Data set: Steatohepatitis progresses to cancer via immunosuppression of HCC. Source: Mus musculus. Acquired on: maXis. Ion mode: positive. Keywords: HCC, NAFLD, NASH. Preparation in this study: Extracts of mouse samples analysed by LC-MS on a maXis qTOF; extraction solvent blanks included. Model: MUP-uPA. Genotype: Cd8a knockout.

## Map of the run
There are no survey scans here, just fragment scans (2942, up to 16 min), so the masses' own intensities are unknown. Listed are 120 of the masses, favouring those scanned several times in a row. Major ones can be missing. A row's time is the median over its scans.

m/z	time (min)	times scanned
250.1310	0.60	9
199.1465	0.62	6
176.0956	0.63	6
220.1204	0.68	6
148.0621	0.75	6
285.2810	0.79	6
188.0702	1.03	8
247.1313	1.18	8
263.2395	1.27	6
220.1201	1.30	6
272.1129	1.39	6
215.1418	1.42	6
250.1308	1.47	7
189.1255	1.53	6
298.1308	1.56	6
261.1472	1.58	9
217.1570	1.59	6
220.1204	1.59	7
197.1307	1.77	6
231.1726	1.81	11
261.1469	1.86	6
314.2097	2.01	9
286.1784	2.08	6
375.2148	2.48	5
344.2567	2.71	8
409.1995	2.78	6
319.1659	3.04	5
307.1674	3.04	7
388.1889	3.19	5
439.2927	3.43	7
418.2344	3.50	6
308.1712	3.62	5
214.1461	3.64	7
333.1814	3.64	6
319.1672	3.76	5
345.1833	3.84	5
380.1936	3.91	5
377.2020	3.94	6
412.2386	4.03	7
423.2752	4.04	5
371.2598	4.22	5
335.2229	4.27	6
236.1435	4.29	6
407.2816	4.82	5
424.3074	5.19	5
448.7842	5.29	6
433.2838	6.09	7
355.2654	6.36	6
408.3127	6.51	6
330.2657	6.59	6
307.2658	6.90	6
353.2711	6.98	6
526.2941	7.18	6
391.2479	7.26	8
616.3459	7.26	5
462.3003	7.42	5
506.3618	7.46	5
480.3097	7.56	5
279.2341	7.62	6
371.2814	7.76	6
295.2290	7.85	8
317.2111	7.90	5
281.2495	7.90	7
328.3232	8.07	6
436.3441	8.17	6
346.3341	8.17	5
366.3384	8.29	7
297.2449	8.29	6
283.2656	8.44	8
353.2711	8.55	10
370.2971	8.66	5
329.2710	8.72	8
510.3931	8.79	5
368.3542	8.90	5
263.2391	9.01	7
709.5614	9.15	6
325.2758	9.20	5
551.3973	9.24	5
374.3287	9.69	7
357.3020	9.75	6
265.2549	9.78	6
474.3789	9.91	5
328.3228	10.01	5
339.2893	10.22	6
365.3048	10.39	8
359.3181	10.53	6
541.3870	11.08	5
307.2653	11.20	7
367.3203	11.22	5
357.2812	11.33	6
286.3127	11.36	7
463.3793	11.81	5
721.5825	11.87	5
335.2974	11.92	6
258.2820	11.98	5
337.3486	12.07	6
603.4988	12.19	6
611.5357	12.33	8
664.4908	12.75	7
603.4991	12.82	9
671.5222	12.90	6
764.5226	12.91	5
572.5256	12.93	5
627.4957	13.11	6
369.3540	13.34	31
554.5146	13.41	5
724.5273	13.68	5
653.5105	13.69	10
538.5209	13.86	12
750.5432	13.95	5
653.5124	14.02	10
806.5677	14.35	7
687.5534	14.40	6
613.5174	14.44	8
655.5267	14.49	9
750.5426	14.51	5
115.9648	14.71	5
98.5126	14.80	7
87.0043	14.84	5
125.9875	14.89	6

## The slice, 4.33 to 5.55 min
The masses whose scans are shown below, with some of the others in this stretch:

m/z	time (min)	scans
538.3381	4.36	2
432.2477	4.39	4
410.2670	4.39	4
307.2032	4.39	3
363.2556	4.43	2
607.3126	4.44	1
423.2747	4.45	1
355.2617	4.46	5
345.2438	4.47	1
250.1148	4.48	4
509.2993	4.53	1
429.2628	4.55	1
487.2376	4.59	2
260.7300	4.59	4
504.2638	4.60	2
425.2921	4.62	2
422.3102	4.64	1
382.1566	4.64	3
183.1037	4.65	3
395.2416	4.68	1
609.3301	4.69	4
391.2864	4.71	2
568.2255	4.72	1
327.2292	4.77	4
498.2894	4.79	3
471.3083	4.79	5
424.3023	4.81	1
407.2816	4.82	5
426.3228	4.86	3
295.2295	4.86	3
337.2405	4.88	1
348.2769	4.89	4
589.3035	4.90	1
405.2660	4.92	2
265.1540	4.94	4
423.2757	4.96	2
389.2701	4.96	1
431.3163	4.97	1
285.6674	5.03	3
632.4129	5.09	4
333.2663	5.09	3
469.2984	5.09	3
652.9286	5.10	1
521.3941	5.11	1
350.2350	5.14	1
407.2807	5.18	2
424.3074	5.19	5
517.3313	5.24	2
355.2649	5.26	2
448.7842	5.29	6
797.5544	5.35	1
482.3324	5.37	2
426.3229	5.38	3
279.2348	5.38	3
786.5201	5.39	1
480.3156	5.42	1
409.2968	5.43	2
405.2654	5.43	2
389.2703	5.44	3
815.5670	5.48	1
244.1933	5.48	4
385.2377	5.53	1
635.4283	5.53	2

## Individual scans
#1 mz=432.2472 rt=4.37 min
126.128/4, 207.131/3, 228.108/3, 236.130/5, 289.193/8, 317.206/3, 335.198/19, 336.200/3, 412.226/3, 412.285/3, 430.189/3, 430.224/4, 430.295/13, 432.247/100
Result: Likely formula C21H35N3O5 ([M+Na]+, ion C21H35N3NaO5+). Class: Carboxylic acids and derivatives. This ion alone may not settle the call.
Fragment ions:
  432.247: C21H35N3NaO5+ (precursor)
  126.128: C8H16N+

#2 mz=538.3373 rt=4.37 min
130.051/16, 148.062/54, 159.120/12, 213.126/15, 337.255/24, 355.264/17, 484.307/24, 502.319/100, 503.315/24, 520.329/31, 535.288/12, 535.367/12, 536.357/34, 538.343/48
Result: Ion formula C29H48NO8+; adduct and structure open. Class: Steroids and steroid derivatives.
Fragment ions:
  538.343: C29H48NO8+ (precursor)
  520.329: C29H46NO7+ loss of H2O
  502.319: C29H44NO6+ loss of 2 H2O
  484.307: C29H42NO5+ loss of 3 H2O
  355.264: C24H35O2+
  213.126: C15H17O+
  148.062: C5H10NO4+
  130.051: C5H8NO3+

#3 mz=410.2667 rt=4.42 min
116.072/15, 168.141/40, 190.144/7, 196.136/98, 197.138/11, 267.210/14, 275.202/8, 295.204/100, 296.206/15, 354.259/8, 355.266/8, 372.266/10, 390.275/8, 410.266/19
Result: Comes out with scan 1, and together they fit one molecule, C21H35N3O5, as [M+Na]+ there and [M+H]+ here. So this ion is probably C21H36N3O5+.
Fragment ions:
  410.266: C21H36N3O5+ (precursor)
  295.204: C16H27N2O3+
  275.202: C18H27O2+
  196.136: C11H18NO2+
  190.144: C9H20NO3+
  168.141: C10H18NO+
  116.072: C5H10NO2+

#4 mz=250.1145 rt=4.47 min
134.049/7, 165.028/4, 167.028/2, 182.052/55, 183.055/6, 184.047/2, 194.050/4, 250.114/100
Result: Likely formula C11H15N5S ([M+H]+, ion C11H16N5S+). Class: Imidazopyrimidines.
Fragment ions:
  250.114: C11H16N5S+ (precursor)
  194.050: C7H8N5S+ loss of C4H8
  182.052: C6H8N5S+ loss of C5H8
Candidates for C11H15N5S [M+H]+, with the chance of each:
  N-(3-methylbut-2-enyl)-2-methylsulfanyl-7H-purin-6-amine, CSc1nc(NCC=C(C)C)c2[nH]cnc2n1, p=34%
  other, p=66%

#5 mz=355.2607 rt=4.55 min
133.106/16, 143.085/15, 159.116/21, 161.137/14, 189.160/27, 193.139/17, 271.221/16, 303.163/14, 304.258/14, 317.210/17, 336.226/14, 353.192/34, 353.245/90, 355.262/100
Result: Ion formula probably C24H35O2+. A better scan would help confirm this.

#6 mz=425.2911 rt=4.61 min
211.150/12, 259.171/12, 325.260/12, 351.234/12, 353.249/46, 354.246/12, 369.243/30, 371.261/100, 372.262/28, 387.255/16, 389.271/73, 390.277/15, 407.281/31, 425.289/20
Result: Likely formula C24H40O6 ([M+H]+, ion C24H41O6+). Class: Steroids and steroid derivatives.
Fragment ions:
  425.289: C24H41O6+ (precursor)
  407.281: C24H39O5+ loss of H2O
  389.271: C24H37O4+ loss of 2 H2O
  371.261: C24H35O3+ loss of 3 H2O
  353.249: C24H33O2+
  211.150: C16H19+

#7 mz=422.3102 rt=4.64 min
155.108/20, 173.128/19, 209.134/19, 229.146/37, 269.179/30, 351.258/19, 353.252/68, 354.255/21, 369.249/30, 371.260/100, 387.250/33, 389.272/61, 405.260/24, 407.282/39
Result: Formula candidates: C28H40NO2+ 0.12.

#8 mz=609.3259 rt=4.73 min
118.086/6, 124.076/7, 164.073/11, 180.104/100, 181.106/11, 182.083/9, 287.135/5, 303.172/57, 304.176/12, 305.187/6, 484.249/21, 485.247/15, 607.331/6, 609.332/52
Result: Likely formula C33H44N4O7 ([M+H]+, ion C33H45N4O7+). Class: Tetrapyrroles and derivatives.
Fragment ions:
  609.332: C33H45N4O7+ (precursor)
  303.172: C17H23N2O3+
  287.135: C11H19N4O5+
  182.083: C9H12NO3+
  180.104: C10H14NO2+
  164.073: C9H10NO2+
  124.076: C7H10NO+

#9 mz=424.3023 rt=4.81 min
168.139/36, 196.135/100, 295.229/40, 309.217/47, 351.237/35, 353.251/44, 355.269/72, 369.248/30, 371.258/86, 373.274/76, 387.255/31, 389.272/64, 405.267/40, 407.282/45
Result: Ion formula probably C24H42NO5+. A better scan would help confirm this.
Fragment ions:
  407.282: C24H39O5+ loss of NH3
  389.272: C24H37O4+ loss of H2O + NH3
  371.258: C24H35O3+ loss of 2 H2O + NH3
  353.251: C24H33O2+
  295.229: C18H31O3+
  196.135: C11H18NO2+
  168.139: C10H18NO+

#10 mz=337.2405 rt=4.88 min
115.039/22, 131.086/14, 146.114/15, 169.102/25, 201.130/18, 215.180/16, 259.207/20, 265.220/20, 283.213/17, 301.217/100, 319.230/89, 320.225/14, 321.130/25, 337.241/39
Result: Ion formula C20H33O4+; adduct and structure open.
Fragment ions:
  337.241: C20H33O4+ (precursor)
  319.230: C20H31O3+ loss of H2O
  301.217: C20H29O2+ loss of 2 H2O
  265.220: C17H29O2+ loss of C3H4O2
  259.207: C18H27O+ loss of C2H6O3
  215.180: C16H23+
  169.102: C13H13+
  131.086: C10H11+
  115.039: C5H7O3+

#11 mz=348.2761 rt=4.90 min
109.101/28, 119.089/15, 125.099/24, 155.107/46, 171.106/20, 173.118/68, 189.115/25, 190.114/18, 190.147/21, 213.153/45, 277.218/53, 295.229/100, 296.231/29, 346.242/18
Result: Ion formula C18H38NO5+; adduct and structure open.
Fragment ions:
  295.229: C18H31O3+ loss of 2 H2O + NH3
  277.218: C18H29O2+
  190.147: C9H20NO3+
  173.118: C9H17O3+
  155.107: C9H15O2+
  109.101: C8H13+

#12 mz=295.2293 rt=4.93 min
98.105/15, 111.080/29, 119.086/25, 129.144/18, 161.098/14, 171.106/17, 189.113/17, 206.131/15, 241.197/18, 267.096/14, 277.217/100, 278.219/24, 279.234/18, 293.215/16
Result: Mass differences fit H2O to 277.217, 3 H2O to 241.197. Formula candidates: C18H31O3+ 0.83. If right, neutral C18H30O3, [M+H]+. Under C18H31O3+: peaks explained: 277.217 C18H29O2+, 241.197 C18H25+, 161.098 C11H13O+, 119.086 C9H11+, 111.080 C7H11O+.

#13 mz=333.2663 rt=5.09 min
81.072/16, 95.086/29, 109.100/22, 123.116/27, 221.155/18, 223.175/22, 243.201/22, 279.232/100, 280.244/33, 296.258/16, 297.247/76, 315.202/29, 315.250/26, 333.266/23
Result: Ion formula C18H37O5+; adduct and structure open. A better scan would help confirm this.
Fragment ions:
  333.266: C18H37O5+ (precursor)
  297.247: C18H33O3+ loss of 2 H2O
  279.232: C18H31O2+ loss of 3 H2O
  123.116: C9H15+
  109.100: C8H13+
  95.086: C7H11+
  81.072: C6H9+

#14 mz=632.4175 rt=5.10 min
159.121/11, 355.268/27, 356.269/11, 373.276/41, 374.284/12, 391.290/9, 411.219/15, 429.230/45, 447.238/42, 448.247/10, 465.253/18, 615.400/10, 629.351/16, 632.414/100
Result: Ion formula probably C36H58NO8+. A better scan would help confirm this.
Fragment ions:
  632.414: C36H58NO8+ (precursor)
  465.253: C25H37O8+
  447.238: C25H35O7+
  429.230: C25H33O6+
  373.276: C24H37O3+
  355.268: C24H35O2+

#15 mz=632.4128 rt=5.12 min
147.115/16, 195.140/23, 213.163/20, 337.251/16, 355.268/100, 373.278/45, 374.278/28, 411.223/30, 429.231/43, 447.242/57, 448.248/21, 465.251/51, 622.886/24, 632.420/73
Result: Ion formula probably C36H58NO8+. A better scan would help confirm this.
Fragment ions:
  632.420: C36H58NO8+ (precursor)
  465.251: C25H37O8+
  447.242: C25H35O7+
  429.231: C25H33O6+
  373.278: C24H37O3+
  355.268: C24H35O2+
  337.251: C24H33O+
  213.163: C16H21+
  195.140: C12H19O2+

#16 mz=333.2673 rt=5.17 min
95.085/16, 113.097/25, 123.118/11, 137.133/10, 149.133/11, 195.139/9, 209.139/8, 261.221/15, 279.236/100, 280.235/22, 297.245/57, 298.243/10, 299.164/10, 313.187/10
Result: Likely formula C18H36O5 ([M+H]+, ion C18H37O5+). A better scan would help confirm this.
Fragment ions:
  297.245: C18H33O3+ loss of 2 H2O
  279.236: C18H31O2+ loss of 3 H2O
  261.221: C18H29O+
  209.139: C9H21O5+
  149.133: C11H17+
  137.133: C10H17+
  123.118: C9H15+
  113.097: C7H13O+
  95.085: C7H11+

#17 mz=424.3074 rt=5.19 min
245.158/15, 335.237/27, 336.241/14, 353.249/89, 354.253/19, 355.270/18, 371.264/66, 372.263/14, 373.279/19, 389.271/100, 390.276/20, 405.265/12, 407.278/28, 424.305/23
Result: Likely 3-alpha-7-beta-12-keto, CC(CCC(=O)O)C1CCC2C3C(O)CC4CC(O)CCC4(C)C3CC(=O)C12C or a close isomer (C24H38O5, [M+NH4]+). Class: Steroids and steroid derivatives.
Fragment ions:
  424.305: C24H42NO5+ (precursor)
  407.278: C24H39O5+ loss of NH3
  389.271: C24H37O4+ loss of H2O + NH3
  371.264: C24H35O3+ loss of 2 H2O + NH3
  353.249: C24H33O2+
  335.237: C24H31O+
Candidates for C24H38O5 [M+NH4]+, with the chance of each:
  3-alpha-7-beta-12-keto, CC(CCC(=O)O)C1CCC2C3C(O)CC4CC(O)CCC4(C)C3CC(=O)C12C, p=48%
  3alpha,12beta-Dihydroxy-11-oxo-5beta-cholan-24-oic Acid, CC(CCC(=O)O)C1CCC2C3CCC4CC(O)CCC4(C)C3C(=O)C(O)C12C, p=3%
  other, p=49%

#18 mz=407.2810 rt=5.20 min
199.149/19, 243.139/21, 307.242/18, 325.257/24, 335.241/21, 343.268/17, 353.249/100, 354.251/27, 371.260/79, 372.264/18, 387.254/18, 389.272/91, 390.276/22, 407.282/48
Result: Appears at about the same time as scan 17, and together they fit one molecule, C24H38O5, as [M+NH4]+ there and [M+H]+ here. [M+H]+ of C24H38O5. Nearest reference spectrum 3-alpha-7-beta-12-keto, O=C(O)CCC(C)C1CCC2C3C(O)CC4CC(O)CCC4(C)C3CC(=O)C12C; the fit is partial, so an isomer is as likely. (Lipids and lipid-like molecules / Steroids and steroid derivatives).
Fragment ions:
  407.282: C24H39O5+ (precursor)
  389.272: C24H37O4+ loss of H2O
  371.260: C24H35O3+ loss of 2 H2O
  353.249: C24H33O2+ loss of 3 H2O
  343.268: C23H35O2+ loss of CH2O2 + H2O
  335.241: C24H31O+
  325.257: C23H33O+
  307.242: C23H31+
  199.149: C15H19+

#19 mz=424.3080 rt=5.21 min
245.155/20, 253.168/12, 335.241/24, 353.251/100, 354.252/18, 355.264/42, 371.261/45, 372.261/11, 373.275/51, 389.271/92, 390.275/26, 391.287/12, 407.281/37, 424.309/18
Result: Ion formula probably C24H42NO5+. Class: Steroids and steroid derivatives.
Fragment ions:
  424.309: C24H42NO5+ (precursor)
  407.281: C24H39O5+ loss of NH3
  389.271: C24H37O4+ loss of H2O + NH3
  371.261: C24H35O3+ loss of 2 H2O + NH3
  353.251: C24H33O2+
  335.241: C24H31O+
Candidates for C24H38O5 [M+NH4]+, with the chance of each:
  3-alpha-7-beta-12-keto, CC(CCC(=O)O)C1CCC2C3C(O)CC4CC(O)CCC4(C)C3CC(=O)C12C, p=7%
  7-Ketodeoxycholic acid, CC(CCC(=O)O)C1CCC2C3C(=O)CC4CC(O)CCC4(C)C3CC(O)C12C, p=6%
  other, p=87%

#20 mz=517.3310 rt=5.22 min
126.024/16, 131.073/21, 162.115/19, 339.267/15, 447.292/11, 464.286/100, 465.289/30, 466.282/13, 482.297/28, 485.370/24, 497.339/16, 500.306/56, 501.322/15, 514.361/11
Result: [M+NH4]+ of C26H45NO6S; a weak lead is Taurodeoxycholic acid, CC(CCC(=O)NCCS(=O)(=O)O)C1CCC2C3CCC4CC(O)CCC4(C)C3CC(O)C12C or something close to it. Class: Steroids and steroid derivatives.
Fragment ions:
  500.306: C26H46NO6S+ loss of NH3
  482.297: C26H44NO5S+ loss of H2O + NH3
  464.286: C26H42NO4S+ loss of 2 H2O + NH3
  447.292: C22H43N2O5S+ loss of C4H6O
  162.115: C7H16NO3+
  131.073: C6H11O3+
  126.024: C2H8NO3S+
Candidates for C26H45NO6S [M+NH4]+, with the chance of each:
  Taurodeoxycholic acid, CC(CCC(=O)NCCS(=O)(=O)O)C1CCC2C3CCC4CC(O)CCC4(C)C3CC(O)C12C, p=26%
  CC(CCC(=O)NCCS(=O)(=O)O)C1CCC2C3C(O)CC4C(O)CCCC4(C)C3CCC12C, p=14%
  CC(CCC(=O)NC(C)S(=O)(=O)O)C1CCC2C3C(O)CC4CC(O)CCC4(C)C3CCC12C, p=14%
  other, p=46%

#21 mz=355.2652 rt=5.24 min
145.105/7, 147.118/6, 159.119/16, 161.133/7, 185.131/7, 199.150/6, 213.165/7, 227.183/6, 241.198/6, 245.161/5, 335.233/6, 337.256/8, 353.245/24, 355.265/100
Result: Ion formula C24H35O2+; adduct and structure open. Class: Steroids and steroid derivatives.
Fragment ions:
  355.265: C24H35O2+ (precursor)
  337.256: C24H33O+ loss of H2O
  241.198: C18H25+
  227.183: C17H23+
  213.165: C16H21+
  199.150: C15H19+
  161.133: C12H17+
  159.119: C12H15+
  147.118: C11H15+

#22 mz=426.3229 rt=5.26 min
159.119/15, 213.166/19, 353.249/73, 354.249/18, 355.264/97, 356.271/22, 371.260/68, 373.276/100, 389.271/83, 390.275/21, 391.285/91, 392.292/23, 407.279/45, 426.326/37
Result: Likely formula C24H40O5 ([M+NH4]+, ion C24H44NO5+).

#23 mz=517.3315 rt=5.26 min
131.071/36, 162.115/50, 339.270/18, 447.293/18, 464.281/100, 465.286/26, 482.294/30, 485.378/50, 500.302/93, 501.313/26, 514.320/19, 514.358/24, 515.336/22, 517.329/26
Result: Likely Taurodeoxycholic acid, CC(CCC(=O)NCCS(=O)(=O)O)C1CCC2C3CCC4CC(O)CCC4(C)C3CC(O)C12C or a close isomer (C26H45NO6S, [M+NH4]+).
Fragment ions:
  517.329: C26H49N2O6S+ (precursor)
  500.302: C26H46NO6S+ loss of NH3
  482.294: C26H44NO5S+ loss of H2O + NH3
  464.281: C26H42NO4S+ loss of 2 H2O + NH3
  447.293: C22H43N2O5S+ loss of C4H6O
  162.115: C7H16NO3+
  131.071: C6H11O3+
Candidates for C26H45NO6S [M+NH4]+, with the chance of each:
  Taurodeoxycholic acid, CC(CCC(=O)NCCS(=O)(=O)O)C1CCC2C3CCC4CC(O)CCC4(C)C3CC(O)C12C, p=35%
  Taurochenodeoxycholic acid, CC(CCC(=O)NCCS(=O)(=O)O)C1CCC2C3C(O)CC4CC(O)CCC4(C)C3CCC12C, p=10%
  other, p=55%

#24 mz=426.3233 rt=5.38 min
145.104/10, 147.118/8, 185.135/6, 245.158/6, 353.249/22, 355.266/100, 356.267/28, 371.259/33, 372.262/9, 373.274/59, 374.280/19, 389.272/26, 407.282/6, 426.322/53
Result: Likely cholic acid, CC(CCC(=O)O)C1CCC2C3C(O)CC4CC(O)CCC4(C)C3CC(O)C12C or a close isomer (C24H40O5, [M+NH4]+). Class: Steroids and steroid derivatives.
Fragment ions:
  426.322: C24H44NO5+ (precursor)
  373.274: C24H37O3+ loss of 2 H2O + NH3
  355.266: C24H35O2+
  185.135: C14H17+
  147.118: C11H15+
  145.104: C11H13+
Candidates for C24H40O5 [M+NH4]+, with the chance of each:
  cholic acid, CC(CCC(=O)O)C1CCC2C3C(O)CC4CC(O)CCC4(C)C3CC(O)C12C, p=14%
  Muricholic acid, CC(CCC(=O)O)C1CCC2C3C(O)C(O)C4CC(O)CCC4(C)C3CCC12C, p=6%
  1,3,12-Trihydroxycholan-24-oic acid, CC(CCC(=O)O)C1CCC2C3CCC4CC(O)CC(O)C4(C)C3CC(O)C12C, p=4%
  other, p=76%

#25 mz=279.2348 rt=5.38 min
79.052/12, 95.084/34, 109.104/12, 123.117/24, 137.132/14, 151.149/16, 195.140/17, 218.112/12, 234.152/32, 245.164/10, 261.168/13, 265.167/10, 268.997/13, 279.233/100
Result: No confident match or formula.

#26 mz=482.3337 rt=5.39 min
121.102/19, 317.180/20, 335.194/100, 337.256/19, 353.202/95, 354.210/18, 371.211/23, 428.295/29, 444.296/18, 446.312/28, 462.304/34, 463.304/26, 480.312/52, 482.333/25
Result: Likely formula C27H47NO4S ([M+H]+, ion C27H48NO4S+). Class: Steroids and steroid derivatives.
Fragment ions:
  482.333: C27H48NO4S+ (precursor)
  446.312: C27H44NO2S+ loss of 2 H2O
  354.210: C19H32NO3S+
  317.180: C16H29O4S+
  121.102: C9H13+
Candidates for C27H47NO4S [M+H]+, with the chance of each:
  CSCCNC(=O)CCC(C)C1CCC2C3C(O)CC4CC(O)CCC4(C)C3CC(O)C12C, p=25%
  CSCCNC(=O)CCC(C)C1CCC2C3C(O)C(O)C4CC(O)CCC4(C)C3CCC12C, p=21%
  other, p=54%

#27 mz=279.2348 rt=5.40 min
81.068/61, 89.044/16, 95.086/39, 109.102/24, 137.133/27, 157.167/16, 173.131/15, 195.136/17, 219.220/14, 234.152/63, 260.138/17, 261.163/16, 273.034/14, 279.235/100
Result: Unassigned.

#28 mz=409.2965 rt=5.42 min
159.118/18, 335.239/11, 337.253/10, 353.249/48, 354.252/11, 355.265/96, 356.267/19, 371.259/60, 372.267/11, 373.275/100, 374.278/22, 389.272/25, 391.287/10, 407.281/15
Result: Comes out with scan 24, and together they fit one molecule, C24H40O5, as [M+NH4]+ there and [M+H]+ here. That would make the ion C24H41O5+.
Fragment ions:
  391.287: C24H39O4+ loss of H2O
  373.275: C24H37O3+ loss of 2 H2O
  355.265: C24H35O2+ loss of 3 H2O
  337.253: C24H33O+
  159.118: C12H15+

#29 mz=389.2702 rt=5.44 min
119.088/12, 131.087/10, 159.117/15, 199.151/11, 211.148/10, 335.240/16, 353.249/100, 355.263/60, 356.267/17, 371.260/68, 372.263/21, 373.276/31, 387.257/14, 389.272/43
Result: Ion formula C24H37O4+; adduct and structure open. Class: Steroids and steroid derivatives.
Fragment ions:
  389.272: C24H37O4+ (precursor)
  371.260: C24H35O3+ loss of H2O
  353.249: C24H33O2+ loss of 2 H2O
  335.240: C24H31O+ loss of 3 H2O
  211.148: C16H19+
  199.151: C15H19+
  159.117: C12H15+
  131.087: C10H11+
  119.088: C9H11+

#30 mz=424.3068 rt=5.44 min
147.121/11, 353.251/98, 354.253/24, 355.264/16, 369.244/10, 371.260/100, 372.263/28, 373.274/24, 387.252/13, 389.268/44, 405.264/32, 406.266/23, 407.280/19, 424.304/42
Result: Ion formula C24H42NO5+; adduct and structure open. Class: Steroids and steroid derivatives.
Fragment ions:
  424.304: C24H42NO5+ (precursor)
  407.280: C24H39O5+ loss of NH3
  389.268: C24H37O4+ loss of H2O + NH3
  371.260: C24H35O3+ loss of 2 H2O + NH3
  353.251: C24H33O2+
Candidates for C24H38O5 [M+NH4]+, with the chance of each:
  3-alpha-7-beta-12-keto, CC(CCC(=O)O)C1CCC2C3C(O)CC4CC(O)CCC4(C)C3CC(=O)C12C, p=10%
  7-Ketodeoxycholic acid, CC(CCC(=O)O)C1CCC2C3C(=O)CC4CC(O)CCC4(C)C3CC(O)C12C, p=7%
  3beta,7alpha,12alpha-Trihydroxychol-5-en-24-oic Acid, CC(CCC(=O)O)C1CCC2C3C(O)C=C4CC(O)CCC4(C)C3CC(O)C12C, p=5%
  other, p=78%

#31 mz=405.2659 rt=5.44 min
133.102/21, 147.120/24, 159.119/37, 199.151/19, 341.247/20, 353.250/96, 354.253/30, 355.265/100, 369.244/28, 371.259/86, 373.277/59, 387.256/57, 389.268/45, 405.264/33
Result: Ion formula C24H37O5+; adduct and structure open.

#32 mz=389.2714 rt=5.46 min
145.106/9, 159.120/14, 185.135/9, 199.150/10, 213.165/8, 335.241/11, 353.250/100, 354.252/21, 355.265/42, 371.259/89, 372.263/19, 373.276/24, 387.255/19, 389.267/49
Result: Ion formula C24H37O4+; adduct and structure open. Class: Steroids and steroid derivatives.
Fragment ions:
  389.267: C24H37O4+ (precursor)
  371.259: C24H35O3+ loss of H2O
  353.250: C24H33O2+ loss of 2 H2O
  335.241: C24H31O+ loss of 3 H2O
  213.165: C16H21+
  199.150: C15H19+
  185.135: C14H17+

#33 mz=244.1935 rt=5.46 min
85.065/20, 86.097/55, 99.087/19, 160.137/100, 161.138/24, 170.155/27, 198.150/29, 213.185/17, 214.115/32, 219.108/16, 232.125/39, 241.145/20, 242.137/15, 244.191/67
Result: Ion formula probably C13H26NO3+. A better scan would help confirm this. Some main peaks are unassigned, so the spectrum may be mixed.

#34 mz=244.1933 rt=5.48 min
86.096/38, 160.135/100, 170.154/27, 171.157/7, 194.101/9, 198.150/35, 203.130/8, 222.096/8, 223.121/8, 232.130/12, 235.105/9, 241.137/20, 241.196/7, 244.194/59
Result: Ion formula probably C13H26NO3+.
Fragment ions:
  244.194: C13H26NO3+ (precursor)
  198.150: C11H20NO2+ loss of C2H6O
  170.154: C10H20NO+ loss of C3H6O2
  160.135: C8H18NO2+ loss of C5H8O
  86.096: C5H12N+
Candidates for C13H25NO3 [M+H]+, with the chance of each:
  ethyl (2S)-4-methyl-2-(pentanoylamino)pentanoate, CCCCC(=O)NC(CC(C)C)C(=O)OCC, p=14%
  other, p=86%

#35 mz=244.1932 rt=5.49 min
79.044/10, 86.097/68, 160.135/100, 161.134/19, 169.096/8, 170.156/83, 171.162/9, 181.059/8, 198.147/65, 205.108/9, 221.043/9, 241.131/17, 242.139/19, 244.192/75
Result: Small ions: 86.097 C5H12N+. Commonly read as 86.097 (leucine or isoleucine immonium), though other structures fit. Formula candidates: C13H26NO3+ 0.38.

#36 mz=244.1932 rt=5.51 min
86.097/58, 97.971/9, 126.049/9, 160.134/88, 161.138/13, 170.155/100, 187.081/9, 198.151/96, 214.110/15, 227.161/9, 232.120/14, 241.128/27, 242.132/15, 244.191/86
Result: Mass differences fit C2H6O to 198.151. Small ions: 86.097 C5H12N+. Commonly read as 86.097 (leucine or isoleucine immonium), though other structures fit. Formula candidates: C13H26NO3+ 0.50.

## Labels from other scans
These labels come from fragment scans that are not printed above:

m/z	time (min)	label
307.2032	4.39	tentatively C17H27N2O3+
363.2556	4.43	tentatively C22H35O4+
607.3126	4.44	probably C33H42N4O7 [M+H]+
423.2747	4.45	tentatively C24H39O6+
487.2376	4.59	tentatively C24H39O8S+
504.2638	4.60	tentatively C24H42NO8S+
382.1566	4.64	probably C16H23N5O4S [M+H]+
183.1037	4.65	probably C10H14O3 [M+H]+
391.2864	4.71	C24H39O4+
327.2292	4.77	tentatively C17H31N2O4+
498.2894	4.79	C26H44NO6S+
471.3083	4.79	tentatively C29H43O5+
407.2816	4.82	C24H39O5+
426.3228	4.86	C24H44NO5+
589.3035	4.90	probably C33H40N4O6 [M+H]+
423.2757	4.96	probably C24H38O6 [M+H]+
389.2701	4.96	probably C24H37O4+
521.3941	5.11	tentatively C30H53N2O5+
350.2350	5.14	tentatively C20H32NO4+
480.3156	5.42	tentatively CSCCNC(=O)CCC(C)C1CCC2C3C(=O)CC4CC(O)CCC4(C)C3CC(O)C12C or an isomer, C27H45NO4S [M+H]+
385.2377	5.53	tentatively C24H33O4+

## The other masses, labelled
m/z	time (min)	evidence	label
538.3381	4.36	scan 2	C29H48NO8+
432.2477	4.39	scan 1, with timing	probably [M+Na]+ of the molecule that gives 410.2670 (C21H35N3O5)
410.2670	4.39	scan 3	probably C21H35N3O5 [M+H]+
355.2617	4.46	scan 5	tentatively C24H35O2+
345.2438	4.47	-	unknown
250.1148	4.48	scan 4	probably C11H15N5S [M+H]+
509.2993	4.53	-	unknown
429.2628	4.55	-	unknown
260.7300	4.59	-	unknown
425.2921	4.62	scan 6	probably C24H40O6 [M+H]+
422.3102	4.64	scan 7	unknown
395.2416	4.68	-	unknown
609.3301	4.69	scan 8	probably C33H44N4O7 [M+H]+
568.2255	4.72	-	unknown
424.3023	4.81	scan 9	tentatively C24H42NO5+
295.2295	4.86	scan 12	unknown
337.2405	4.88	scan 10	C20H33O4+
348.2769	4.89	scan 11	C18H38NO5+
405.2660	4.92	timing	probably [M+H-H2O]+ of the molecule that gives 423.2757 (C24H38O6)
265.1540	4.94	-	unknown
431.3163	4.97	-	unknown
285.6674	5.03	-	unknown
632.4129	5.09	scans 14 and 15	tentatively C36H58NO8+
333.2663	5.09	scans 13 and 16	probably C18H36O5 [M+H]+
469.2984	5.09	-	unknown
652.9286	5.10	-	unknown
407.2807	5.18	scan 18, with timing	probably [M+H]+ of the molecule that gives 424.3074 (likely 3-alpha-7-beta-12-keto or an isomer)
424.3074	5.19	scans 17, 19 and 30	likely 3-alpha-7-beta-12-keto or an isomer, C24H38O5 [M+NH4]+
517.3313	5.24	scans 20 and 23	likely Taurodeoxycholic acid or an isomer, C26H45NO6S [M+NH4]+
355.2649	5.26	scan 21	C24H35O2+
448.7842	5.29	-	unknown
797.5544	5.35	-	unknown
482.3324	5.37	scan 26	probably C27H47NO4S [M+H]+
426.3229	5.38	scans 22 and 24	likely cholic acid or an isomer, C24H40O5 [M+NH4]+
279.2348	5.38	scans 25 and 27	unknown
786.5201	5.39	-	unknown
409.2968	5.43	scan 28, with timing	probably [M+H]+ of the molecule that gives 426.3229 (likely cholic acid or an isomer)
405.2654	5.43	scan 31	probably C24H37O5+
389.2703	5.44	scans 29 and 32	C24H37O4+
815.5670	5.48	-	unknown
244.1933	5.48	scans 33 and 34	tentatively C13H26NO3+ (the spectrum may be mixed)
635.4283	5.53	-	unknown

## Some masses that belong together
- At 4.39 min, 2 masses probably come from one molecule, C21H35N3O5: 410.2670 [M+H]+ and 432.2477 [M+Na]+.
- At 4.96 min, 2 masses probably come from one molecule, C24H38O6: 423.2757 [M+H]+ and 405.2660 [M+H-H2O]+.
- At 5.19 min, 2 masses probably come from one molecule, likely 3-alpha-7-beta-12-keto or an isomer (C24H38O5): 424.3074 [M+NH4]+ and 407.2807 [M+H]+.
- At 5.38 min, 2 masses probably come from one molecule, likely cholic acid or an isomer (C24H40O5): 426.3229 [M+NH4]+ and 409.2968 [M+H]+.